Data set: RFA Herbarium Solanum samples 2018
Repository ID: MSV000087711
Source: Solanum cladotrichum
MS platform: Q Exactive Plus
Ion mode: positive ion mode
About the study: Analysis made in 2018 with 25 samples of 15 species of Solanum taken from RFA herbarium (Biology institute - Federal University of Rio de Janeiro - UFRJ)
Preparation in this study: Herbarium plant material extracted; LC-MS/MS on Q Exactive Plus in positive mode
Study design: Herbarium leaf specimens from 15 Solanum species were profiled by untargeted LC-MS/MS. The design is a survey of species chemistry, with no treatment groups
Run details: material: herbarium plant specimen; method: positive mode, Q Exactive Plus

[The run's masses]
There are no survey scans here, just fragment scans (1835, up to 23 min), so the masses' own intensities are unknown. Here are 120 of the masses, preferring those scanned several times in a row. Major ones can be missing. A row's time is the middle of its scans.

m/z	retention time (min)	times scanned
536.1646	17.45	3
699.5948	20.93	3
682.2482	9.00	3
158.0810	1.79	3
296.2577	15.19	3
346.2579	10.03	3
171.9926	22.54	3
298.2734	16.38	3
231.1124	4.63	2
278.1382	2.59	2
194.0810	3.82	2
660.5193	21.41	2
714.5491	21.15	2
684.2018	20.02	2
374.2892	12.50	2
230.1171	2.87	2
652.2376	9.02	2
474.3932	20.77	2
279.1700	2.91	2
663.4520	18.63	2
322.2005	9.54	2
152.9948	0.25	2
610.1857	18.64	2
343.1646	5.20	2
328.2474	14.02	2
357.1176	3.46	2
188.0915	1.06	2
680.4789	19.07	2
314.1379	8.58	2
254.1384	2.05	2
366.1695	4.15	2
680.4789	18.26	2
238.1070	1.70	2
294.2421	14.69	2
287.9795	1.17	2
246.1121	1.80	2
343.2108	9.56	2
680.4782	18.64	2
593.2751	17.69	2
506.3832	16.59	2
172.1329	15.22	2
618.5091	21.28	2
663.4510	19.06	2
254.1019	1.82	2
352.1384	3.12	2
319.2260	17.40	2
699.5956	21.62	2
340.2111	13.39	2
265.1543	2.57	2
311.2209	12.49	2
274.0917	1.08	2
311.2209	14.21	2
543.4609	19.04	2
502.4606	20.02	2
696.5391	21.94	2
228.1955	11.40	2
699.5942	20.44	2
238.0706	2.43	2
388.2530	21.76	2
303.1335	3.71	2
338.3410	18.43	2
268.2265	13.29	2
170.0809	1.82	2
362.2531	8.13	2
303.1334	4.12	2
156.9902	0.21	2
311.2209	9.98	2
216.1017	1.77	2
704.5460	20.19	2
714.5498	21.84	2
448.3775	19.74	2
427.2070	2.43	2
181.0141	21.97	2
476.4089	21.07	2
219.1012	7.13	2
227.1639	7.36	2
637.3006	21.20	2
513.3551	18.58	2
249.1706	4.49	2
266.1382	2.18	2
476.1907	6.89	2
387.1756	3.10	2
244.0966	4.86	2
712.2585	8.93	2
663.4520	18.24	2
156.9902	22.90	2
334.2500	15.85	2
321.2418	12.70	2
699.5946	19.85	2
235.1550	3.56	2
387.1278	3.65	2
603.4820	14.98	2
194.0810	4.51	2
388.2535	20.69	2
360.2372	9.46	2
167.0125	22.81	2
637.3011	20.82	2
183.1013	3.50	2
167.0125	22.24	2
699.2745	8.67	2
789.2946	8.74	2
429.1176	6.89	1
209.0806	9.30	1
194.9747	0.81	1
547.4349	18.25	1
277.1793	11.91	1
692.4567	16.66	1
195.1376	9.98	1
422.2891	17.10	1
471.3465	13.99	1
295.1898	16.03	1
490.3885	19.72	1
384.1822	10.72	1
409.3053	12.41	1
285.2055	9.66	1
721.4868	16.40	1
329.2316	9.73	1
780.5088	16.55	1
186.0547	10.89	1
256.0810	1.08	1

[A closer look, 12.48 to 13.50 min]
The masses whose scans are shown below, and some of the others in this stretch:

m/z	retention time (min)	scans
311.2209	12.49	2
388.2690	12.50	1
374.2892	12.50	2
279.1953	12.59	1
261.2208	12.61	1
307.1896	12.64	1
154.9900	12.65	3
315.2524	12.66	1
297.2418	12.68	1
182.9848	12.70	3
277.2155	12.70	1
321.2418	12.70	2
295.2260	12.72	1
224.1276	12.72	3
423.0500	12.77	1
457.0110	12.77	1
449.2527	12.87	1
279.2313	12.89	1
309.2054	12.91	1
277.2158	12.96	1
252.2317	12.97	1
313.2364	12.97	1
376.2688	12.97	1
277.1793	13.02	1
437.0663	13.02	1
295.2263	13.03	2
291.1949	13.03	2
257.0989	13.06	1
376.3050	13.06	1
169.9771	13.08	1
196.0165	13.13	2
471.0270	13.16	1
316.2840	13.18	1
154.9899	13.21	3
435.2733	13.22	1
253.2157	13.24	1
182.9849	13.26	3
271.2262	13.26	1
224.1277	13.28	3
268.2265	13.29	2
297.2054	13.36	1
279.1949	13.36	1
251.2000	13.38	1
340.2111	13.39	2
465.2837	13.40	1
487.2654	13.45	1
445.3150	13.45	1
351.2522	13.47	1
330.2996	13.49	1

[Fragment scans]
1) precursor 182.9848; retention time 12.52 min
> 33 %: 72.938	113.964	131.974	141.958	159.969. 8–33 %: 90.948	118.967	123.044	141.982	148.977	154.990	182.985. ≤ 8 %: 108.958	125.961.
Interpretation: Reads as inorganic or metal-containing ion.

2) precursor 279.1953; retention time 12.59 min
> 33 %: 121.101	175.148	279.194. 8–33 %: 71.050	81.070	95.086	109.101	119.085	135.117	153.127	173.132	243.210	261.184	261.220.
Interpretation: Ion formula C17H27O3+; adduct and structure open.
Peaks:
- m/z 279.194 precursor
- m/z 261.184 C17H25O2+
- m/z 175.148 C13H19+
- m/z 173.132 C13H17+
- m/z 153.127 C10H17O+
- m/z 135.117 C10H15+
- m/z 121.101 C9H13+
- m/z 119.085 C9H11+
- m/z 109.101 C8H13+
- m/z 95.086 C7H11+
- m/z 81.070 C6H9+
- m/z 71.050 C4H7O+

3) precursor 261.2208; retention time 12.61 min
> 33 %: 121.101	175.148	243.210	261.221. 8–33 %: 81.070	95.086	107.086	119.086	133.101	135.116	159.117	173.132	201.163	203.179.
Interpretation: Ion formula C18H29O+; adduct and structure open.
Peaks:
- m/z 261.221 precursor
- m/z 243.210 C18H27+
- m/z 203.179 C15H23+
- m/z 201.163 C15H21+
- m/z 175.148 C13H19+
- m/z 173.132 C13H17+
- m/z 159.117 C12H15+
- m/z 135.116 C10H15+
- m/z 133.101 C10H13+
- m/z 121.101 C9H13+
- m/z 119.086 C9H11+
- m/z 107.086 C8H11+
- m/z 95.086 C7H11+
- m/z 81.070 C6H9+

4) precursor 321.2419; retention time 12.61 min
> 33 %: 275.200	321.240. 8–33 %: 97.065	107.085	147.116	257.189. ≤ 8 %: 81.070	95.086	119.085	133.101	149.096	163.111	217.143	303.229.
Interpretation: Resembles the [M+H-2H2O]+ spectrum of FA 18:2;O3 (m/z 293.2111); the precursor differs by +C2H4. (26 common, 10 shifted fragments) Ion formula C20H33O3+. Suggests C2H4 more (chain two carbons longer, or two methyls). The link is tentative.
Peaks:
- m/z 321.240 precursor
- m/z 275.200 C18H27O2+
- m/z 257.189 C18H25O+
- m/z 163.111 C11H15O+
- m/z 149.096 C10H13O+
- m/z 147.116 C11H15+
- m/z 133.101 C10H13+
- m/z 119.085 C9H11+
- m/z 107.085 C8H11+
- m/z 97.065 C6H9O+
- m/z 95.086 C7H11+
- m/z 81.070 C6H9+

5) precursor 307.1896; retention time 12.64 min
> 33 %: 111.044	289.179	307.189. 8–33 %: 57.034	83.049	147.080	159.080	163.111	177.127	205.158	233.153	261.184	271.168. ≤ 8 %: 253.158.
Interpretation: Ion formula C18H27O4+; adduct and structure open.
Peaks:
- m/z 307.189 precursor
- m/z 289.179 C18H25O3+
- m/z 271.168 C18H23O2+
- m/z 261.184 C17H25O2+
- m/z 253.158 C18H21O+
- m/z 233.153 C15H21O2+
- m/z 205.158 C14H21O+
- m/z 177.127 C12H17O+
- m/z 163.111 C11H15O+
- m/z 159.080 C11H11O+
- m/z 147.080 C10H11O+
- m/z 111.044 C6H7O2+
- m/z 83.049 C5H7O+
- m/z 57.034 C3H5O+

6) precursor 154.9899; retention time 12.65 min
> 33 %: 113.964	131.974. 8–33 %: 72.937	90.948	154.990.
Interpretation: Reads as inorganic or metal-containing ion.

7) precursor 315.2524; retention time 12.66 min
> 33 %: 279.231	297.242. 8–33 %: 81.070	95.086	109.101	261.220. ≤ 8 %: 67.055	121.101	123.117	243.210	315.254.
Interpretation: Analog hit: FA 18:2;O3 | [M+H-H2O]+ | delta +4.0313 | +H4. 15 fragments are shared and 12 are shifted. Ion formula C18H35O4+. The scaffold is a hypothesis.
Peaks:
- m/z 315.254 precursor
- m/z 297.242 C18H33O3+
- m/z 279.231 C18H31O2+
- m/z 261.220 C18H29O+
- m/z 243.210 C18H27+
- m/z 123.117 C9H15+
- m/z 121.101 C9H13+
- m/z 109.101 C8H13+
- m/z 95.086 C7H11+
- m/z 81.070 C6H9+
- m/z 67.055 C5H7+

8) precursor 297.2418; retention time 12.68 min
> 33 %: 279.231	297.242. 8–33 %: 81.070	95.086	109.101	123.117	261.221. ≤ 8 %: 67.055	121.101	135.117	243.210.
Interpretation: Ion formula C18H33O3+; adduct and structure open.
Peaks:
- m/z 297.242 precursor
- m/z 279.231 C18H31O2+
- m/z 261.221 C18H29O+
- m/z 243.210 C18H27+
- m/z 135.117 C10H15+
- m/z 123.117 C9H15+
- m/z 121.101 C9H13+
- m/z 109.101 C8H13+
- m/z 95.086 C7H11+
- m/z 81.070 C6H9+
- m/z 67.055 C5H7+

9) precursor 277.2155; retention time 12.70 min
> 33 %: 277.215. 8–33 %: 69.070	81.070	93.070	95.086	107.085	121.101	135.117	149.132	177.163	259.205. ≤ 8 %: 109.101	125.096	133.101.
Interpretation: Ion formula C18H29O2+; adduct and structure open.
Peaks:
- m/z 277.215 precursor
- m/z 259.205 C18H27O+
- m/z 177.163 C13H21+
- m/z 149.132 C11H17+
- m/z 135.117 C10H15+
- m/z 133.101 C10H13+
- m/z 125.096 C8H13O+
- m/z 121.101 C9H13+
- m/z 109.101 C8H13+
- m/z 107.085 C8H11+
- m/z 95.086 C7H11+
- m/z 93.070 C7H9+
- m/z 81.070 C6H9+
- m/z 69.070 C5H9+

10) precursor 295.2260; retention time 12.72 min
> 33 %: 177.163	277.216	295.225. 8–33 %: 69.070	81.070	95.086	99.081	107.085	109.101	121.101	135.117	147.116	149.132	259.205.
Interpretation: Ion formula C18H31O3+; adduct and structure open.
Peaks:
- m/z 295.225 precursor
- m/z 277.216 C18H29O2+
- m/z 259.205 C18H27O+
- m/z 177.163 C13H21+
- m/z 149.132 C11H17+
- m/z 147.116 C11H15+
- m/z 135.117 C10H15+
- m/z 121.101 C9H13+
- m/z 109.101 C8H13+
- m/z 107.085 C8H11+
- m/z 99.081 C6H11O+
- m/z 95.086 C7H11+
- m/z 81.070 C6H9+
- m/z 69.070 C5H9+

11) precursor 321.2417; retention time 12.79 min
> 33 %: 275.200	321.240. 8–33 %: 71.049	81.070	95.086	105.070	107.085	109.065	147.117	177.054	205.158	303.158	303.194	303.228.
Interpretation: Ion formula C20H33O3+; adduct and structure open.
Peaks:
- m/z 321.240 precursor
- m/z 275.200 C18H27O2+
- m/z 205.158 C14H21O+
- m/z 147.117 C11H15+
- m/z 109.065 C7H9O+
- m/z 107.085 C8H11+
- m/z 105.070 C8H9+
- m/z 95.086 C7H11+
- m/z 81.070 C6H9+
- m/z 71.049 C4H7O+

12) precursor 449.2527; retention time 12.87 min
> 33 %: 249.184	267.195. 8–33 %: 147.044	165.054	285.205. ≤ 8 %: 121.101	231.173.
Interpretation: Likely formula C25H36O7 ([M+H]+, ion C25H37O7+).
Peaks:
- m/z 285.205 C16H29O4+
- m/z 267.195 C16H27O3+
- m/z 249.184 C16H25O2+
- m/z 231.173 C16H23O+
- m/z 165.054 C9H9O3+
- m/z 147.044 C9H7O2+
- m/z 121.101 C9H13+

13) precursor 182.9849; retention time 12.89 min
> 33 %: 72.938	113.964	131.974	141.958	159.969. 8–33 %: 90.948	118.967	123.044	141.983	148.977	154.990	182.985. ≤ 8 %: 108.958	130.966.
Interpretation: Reads as inorganic or metal-containing ion.

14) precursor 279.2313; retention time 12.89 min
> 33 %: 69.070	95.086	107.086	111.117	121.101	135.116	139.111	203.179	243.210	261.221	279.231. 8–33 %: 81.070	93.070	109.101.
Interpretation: Ion formula C18H31O2+; adduct and structure open.
Peaks:
- m/z 279.231 precursor
- m/z 261.221 C18H29O+
- m/z 243.210 C18H27+
- m/z 203.179 C15H23+
- m/z 139.111 C9H15O+
- m/z 135.116 C10H15+
- m/z 121.101 C9H13+
- m/z 111.117 C8H15+
- m/z 109.101 C8H13+
- m/z 107.086 C8H11+
- m/z 95.086 C7H11+
- m/z 93.070 C7H9+
- m/z 81.070 C6H9+
- m/z 69.070 C5H9+

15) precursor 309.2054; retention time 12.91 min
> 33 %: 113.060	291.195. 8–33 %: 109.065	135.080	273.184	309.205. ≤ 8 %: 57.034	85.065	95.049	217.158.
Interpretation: Ion formula C18H29O4+; adduct and structure open.
Peaks:
- m/z 309.205 precursor
- m/z 291.195 C18H27O3+
- m/z 273.184 C18H25O2+
- m/z 217.158 C15H21O+
- m/z 135.080 C9H11O+
- m/z 113.060 C6H9O2+
- m/z 109.065 C7H9O+
- m/z 95.049 C6H7O+
- m/z 85.065 C5H9O+
- m/z 57.034 C3H5O+

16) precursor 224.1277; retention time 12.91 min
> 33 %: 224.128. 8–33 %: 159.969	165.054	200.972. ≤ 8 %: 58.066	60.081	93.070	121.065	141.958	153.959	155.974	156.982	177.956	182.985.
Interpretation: Best ion formula, uncertain: C12H18NO3+.

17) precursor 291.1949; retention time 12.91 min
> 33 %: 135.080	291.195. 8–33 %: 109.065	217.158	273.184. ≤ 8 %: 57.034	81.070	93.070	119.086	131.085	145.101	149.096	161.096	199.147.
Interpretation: Ion formula C18H27O3+; adduct and structure open.
Peaks:
- m/z 291.195 precursor
- m/z 273.184 C18H25O2+
- m/z 217.158 C15H21O+
- m/z 199.147 C15H19+
- m/z 161.096 C11H13O+
- m/z 149.096 C10H13O+
- m/z 145.101 C11H13+
- m/z 135.080 C9H11O+
- m/z 131.085 C10H11+
- m/z 119.086 C9H11+
- m/z 109.065 C7H9O+
- m/z 93.070 C7H9+
- m/z 81.070 C6H9+
- m/z 57.034 C3H5O+

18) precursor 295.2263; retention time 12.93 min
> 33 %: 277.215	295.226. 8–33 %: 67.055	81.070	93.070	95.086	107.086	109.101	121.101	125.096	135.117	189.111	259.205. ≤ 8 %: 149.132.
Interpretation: Ion formula C18H31O3+; adduct and structure open.
Peaks:
- m/z 295.226 precursor
- m/z 277.215 C18H29O2+
- m/z 259.205 C18H27O+
- m/z 149.132 C11H17+
- m/z 135.117 C10H15+
- m/z 125.096 C8H13O+
- m/z 121.101 C9H13+
- m/z 109.101 C8H13+
- m/z 107.086 C8H11+
- m/z 95.086 C7H11+
- m/z 93.070 C7H9+
- m/z 81.070 C6H9+
- m/z 67.055 C5H7+

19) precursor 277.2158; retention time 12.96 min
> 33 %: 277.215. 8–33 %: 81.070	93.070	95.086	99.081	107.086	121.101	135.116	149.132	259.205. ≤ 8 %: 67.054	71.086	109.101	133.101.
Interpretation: Ion formula C18H29O2+; adduct and structure open.
Peaks:
- m/z 277.215 precursor
- m/z 259.205 C18H27O+
- m/z 149.132 C11H17+
- m/z 135.116 C10H15+
- m/z 133.101 C10H13+
- m/z 121.101 C9H13+
- m/z 109.101 C8H13+
- m/z 107.086 C8H11+
- m/z 99.081 C6H11O+
- m/z 95.086 C7H11+
- m/z 93.070 C7H9+
- m/z 81.070 C6H9+
- m/z 71.086 C5H11+
- m/z 67.054 C5H7+

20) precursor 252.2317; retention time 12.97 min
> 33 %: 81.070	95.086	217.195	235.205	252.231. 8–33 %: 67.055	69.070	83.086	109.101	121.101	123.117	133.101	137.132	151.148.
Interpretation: Likely formula C16H29NO ([M+H]+, ion C16H30NO+).
Peaks:
- m/z 252.231 precursor
- m/z 235.205 C16H27O+
- m/z 217.195 C16H25+
- m/z 151.148 C11H19+
- m/z 137.132 C10H17+
- m/z 133.101 C10H13+
- m/z 123.117 C9H15+
- m/z 121.101 C9H13+
- m/z 109.101 C8H13+
- m/z 95.086 C7H11+
- m/z 83.086 C6H11+
- m/z 81.070 C6H9+
- m/z 69.070 C5H9+
- m/z 67.055 C5H7+

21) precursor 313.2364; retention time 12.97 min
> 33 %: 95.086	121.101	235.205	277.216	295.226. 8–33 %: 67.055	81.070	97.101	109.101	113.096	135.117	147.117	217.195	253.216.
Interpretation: Ion formula C18H33O4+; adduct and structure open.
Peaks:
- m/z 295.226 C18H31O3+
- m/z 277.216 C18H29O2+
- m/z 253.216 C16H29O2+
- m/z 235.205 C16H27O+
- m/z 217.195 C16H25+
- m/z 147.117 C11H15+
- m/z 135.117 C10H15+
- m/z 121.101 C9H13+
- m/z 113.096 C7H13O+
- m/z 109.101 C8H13+
- m/z 97.101 C7H13+
- m/z 95.086 C7H11+
- m/z 81.070 C6H9+
- m/z 67.055 C5H7+

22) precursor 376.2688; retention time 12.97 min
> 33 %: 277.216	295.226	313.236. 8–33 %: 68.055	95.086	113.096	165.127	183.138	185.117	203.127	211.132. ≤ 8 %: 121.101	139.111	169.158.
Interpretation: Ion formula C19H38NO6+; adduct and structure open. Class: Fatty Acyls.
Peaks:
- m/z 313.236 C18H33O4+
- m/z 295.226 C18H31O3+
- m/z 277.216 C18H29O2+
- m/z 203.127 C10H19O4+
- m/z 185.117 C10H17O3+
- m/z 183.138 C11H19O2+
- m/z 169.158 C11H21O+
- m/z 165.127 C11H17O+
- m/z 139.111 C9H15O+
- m/z 121.101 C9H13+
- m/z 113.096 C7H13O+
- m/z 95.086 C7H11+

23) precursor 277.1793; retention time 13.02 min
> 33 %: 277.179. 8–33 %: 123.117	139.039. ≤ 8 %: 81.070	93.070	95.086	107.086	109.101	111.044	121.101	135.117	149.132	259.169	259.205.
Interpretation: Ion formula C17H25O3+; adduct and structure open.
Peaks:
- m/z 277.179 precursor
- m/z 259.169 C17H23O2+
- m/z 149.132 C11H17+
- m/z 139.039 C7H7O3+
- m/z 135.117 C10H15+
- m/z 123.117 C9H15+
- m/z 121.101 C9H13+
- m/z 111.044 C6H7O2+
- m/z 109.101 C8H13+
- m/z 107.086 C8H11+
- m/z 95.086 C7H11+
- m/z 93.070 C7H9+
- m/z 81.070 C6H9+

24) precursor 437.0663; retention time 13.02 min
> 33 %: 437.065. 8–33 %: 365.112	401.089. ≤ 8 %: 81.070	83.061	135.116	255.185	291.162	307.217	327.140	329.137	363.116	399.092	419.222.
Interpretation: Mass differences fit HCl to 401.089. By mass alone: 135.116 C10H15+, 83.061 C4H7N2+.

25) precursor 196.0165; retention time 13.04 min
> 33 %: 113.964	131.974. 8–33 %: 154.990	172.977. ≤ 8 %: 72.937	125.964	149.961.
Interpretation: Reads as inorganic or metal-containing ion.

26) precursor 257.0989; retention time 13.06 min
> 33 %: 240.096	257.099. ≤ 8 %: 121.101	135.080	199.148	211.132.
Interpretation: Formula candidates: C16H17OS+, score 0.72. Under C16H17OS+: assigned product ions: 135.080 C9H11O+, 121.101 C9H13+.

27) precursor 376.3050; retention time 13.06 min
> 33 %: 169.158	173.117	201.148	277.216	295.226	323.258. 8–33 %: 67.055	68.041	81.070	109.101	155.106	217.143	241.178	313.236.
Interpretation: Likely formula C20H38O5 ([M+NH4]+, ion C20H42NO5+).
Peaks:
- m/z 323.258 C20H35O3+
- m/z 295.226 C18H31O3+
- m/z 277.216 C18H29O2+
- m/z 217.143 C11H21O4+
- m/z 201.148 C11H21O3+
- m/z 173.117 C9H17O3+
- m/z 169.158 C11H21O+
- m/z 155.106 C9H15O2+
- m/z 109.101 C8H13+
- m/z 81.070 C6H9+
- m/z 67.055 C5H7+

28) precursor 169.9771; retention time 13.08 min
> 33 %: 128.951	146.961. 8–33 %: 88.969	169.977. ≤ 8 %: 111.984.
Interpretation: Reads as inorganic or metal-containing ion.

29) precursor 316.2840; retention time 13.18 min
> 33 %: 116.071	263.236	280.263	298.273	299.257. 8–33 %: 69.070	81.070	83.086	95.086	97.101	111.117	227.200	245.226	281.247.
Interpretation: Ion formula C18H38NO3+; adduct and structure open.
Peaks:
- m/z 299.257 C18H35O3+
- m/z 298.273 C18H36NO2+
- m/z 281.247 C18H33O2+
- m/z 280.263 C18H34NO+
- m/z 263.236 C18H31O+
- m/z 245.226 C18H29+
- m/z 227.200 C14H27O2+
- m/z 111.117 C8H15+
- m/z 97.101 C7H13+
- m/z 95.086 C7H11+
- m/z 83.086 C6H11+
- m/z 81.070 C6H9+
- m/z 69.070 C5H9+

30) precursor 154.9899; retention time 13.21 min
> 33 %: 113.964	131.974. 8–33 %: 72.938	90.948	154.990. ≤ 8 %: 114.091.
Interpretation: Reads as inorganic or metal-containing ion.

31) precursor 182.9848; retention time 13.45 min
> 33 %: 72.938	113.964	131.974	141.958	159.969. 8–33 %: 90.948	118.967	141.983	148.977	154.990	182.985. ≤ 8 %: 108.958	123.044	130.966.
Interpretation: Reads as inorganic or metal-containing ion.

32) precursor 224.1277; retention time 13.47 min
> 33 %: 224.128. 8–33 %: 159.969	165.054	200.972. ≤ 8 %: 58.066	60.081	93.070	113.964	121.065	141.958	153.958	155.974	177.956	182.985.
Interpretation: Best ion formula, uncertain: C12H18NO3+.

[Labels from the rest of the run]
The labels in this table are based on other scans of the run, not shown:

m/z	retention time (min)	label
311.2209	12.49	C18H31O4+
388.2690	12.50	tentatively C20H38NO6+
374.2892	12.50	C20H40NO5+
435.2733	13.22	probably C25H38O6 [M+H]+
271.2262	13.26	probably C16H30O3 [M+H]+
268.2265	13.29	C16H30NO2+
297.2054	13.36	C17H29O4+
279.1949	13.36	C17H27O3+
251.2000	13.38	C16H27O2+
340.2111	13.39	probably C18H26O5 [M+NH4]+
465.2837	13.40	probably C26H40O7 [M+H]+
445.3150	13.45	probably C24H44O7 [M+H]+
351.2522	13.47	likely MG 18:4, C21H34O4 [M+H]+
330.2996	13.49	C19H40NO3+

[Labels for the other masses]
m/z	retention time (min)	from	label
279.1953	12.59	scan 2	C17H27O3+
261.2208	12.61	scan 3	C18H29O+
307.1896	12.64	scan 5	C18H27O4+
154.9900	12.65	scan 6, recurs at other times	probably an inorganic or metal-containing ion (perhaps background, or a peak's tail)
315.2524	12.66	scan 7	C18H35O4+
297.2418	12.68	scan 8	C18H33O3+
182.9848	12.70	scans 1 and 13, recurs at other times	probably an inorganic or metal-containing ion (perhaps background, or a peak's tail)
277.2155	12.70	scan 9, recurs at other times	C18H29O2+ (perhaps background, or a peak's tail)
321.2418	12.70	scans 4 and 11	C20H33O3+
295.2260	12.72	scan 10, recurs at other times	C18H31O3+ (perhaps background, or a peak's tail)
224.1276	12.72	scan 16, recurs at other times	tentatively C12H18NO3+ (perhaps background, or a peak's tail)
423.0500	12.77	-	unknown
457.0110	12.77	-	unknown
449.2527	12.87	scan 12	probably C25H36O7 [M+H]+
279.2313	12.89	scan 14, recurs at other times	C18H31O2+ (perhaps background, or a peak's tail)
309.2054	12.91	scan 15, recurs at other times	C18H29O4+ (perhaps background, or a peak's tail)
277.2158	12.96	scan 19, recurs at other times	C18H29O2+ (perhaps background, or a peak's tail)
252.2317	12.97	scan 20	probably C16H29NO [M+H]+
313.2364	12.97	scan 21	C18H33O4+
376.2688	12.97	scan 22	C19H38NO6+
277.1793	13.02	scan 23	C17H25O3+
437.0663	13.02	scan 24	unknown
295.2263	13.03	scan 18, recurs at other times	C18H31O3+ (perhaps background, or a peak's tail)
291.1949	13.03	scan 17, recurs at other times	C18H27O3+ (perhaps background, or a peak's tail)
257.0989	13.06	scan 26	unknown
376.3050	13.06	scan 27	probably C20H38O5 [M+NH4]+
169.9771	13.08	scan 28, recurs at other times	probably an inorganic or metal-containing ion (perhaps background, or a peak's tail)
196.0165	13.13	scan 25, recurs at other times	probably an inorganic or metal-containing ion (perhaps background, or a peak's tail)
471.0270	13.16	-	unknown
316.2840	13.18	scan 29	C18H38NO3+
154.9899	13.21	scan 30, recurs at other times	probably an inorganic or metal-containing ion (perhaps background, or a peak's tail)
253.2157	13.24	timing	probably [M+H-H2O]+ of the molecule that gives 271.2262 (C16H30O3)
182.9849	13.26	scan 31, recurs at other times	probably an inorganic or metal-containing ion (perhaps background, or a peak's tail)
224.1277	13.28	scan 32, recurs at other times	tentatively C12H18NO3+ (perhaps background, or a peak's tail)
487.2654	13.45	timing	probably [M+Na]+ of the molecule that gives 465.2837 (C26H40O7)

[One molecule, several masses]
- At 13.26 min, 2 masses probably come from one molecule, C16H30O3: 271.2262 [M+H]+ and 253.2157 [M+H-H2O]+.
- At 13.40 min, 2 masses probably come from one molecule, C26H40O7: 465.2837 [M+H]+ and 487.2654 [M+Na]+.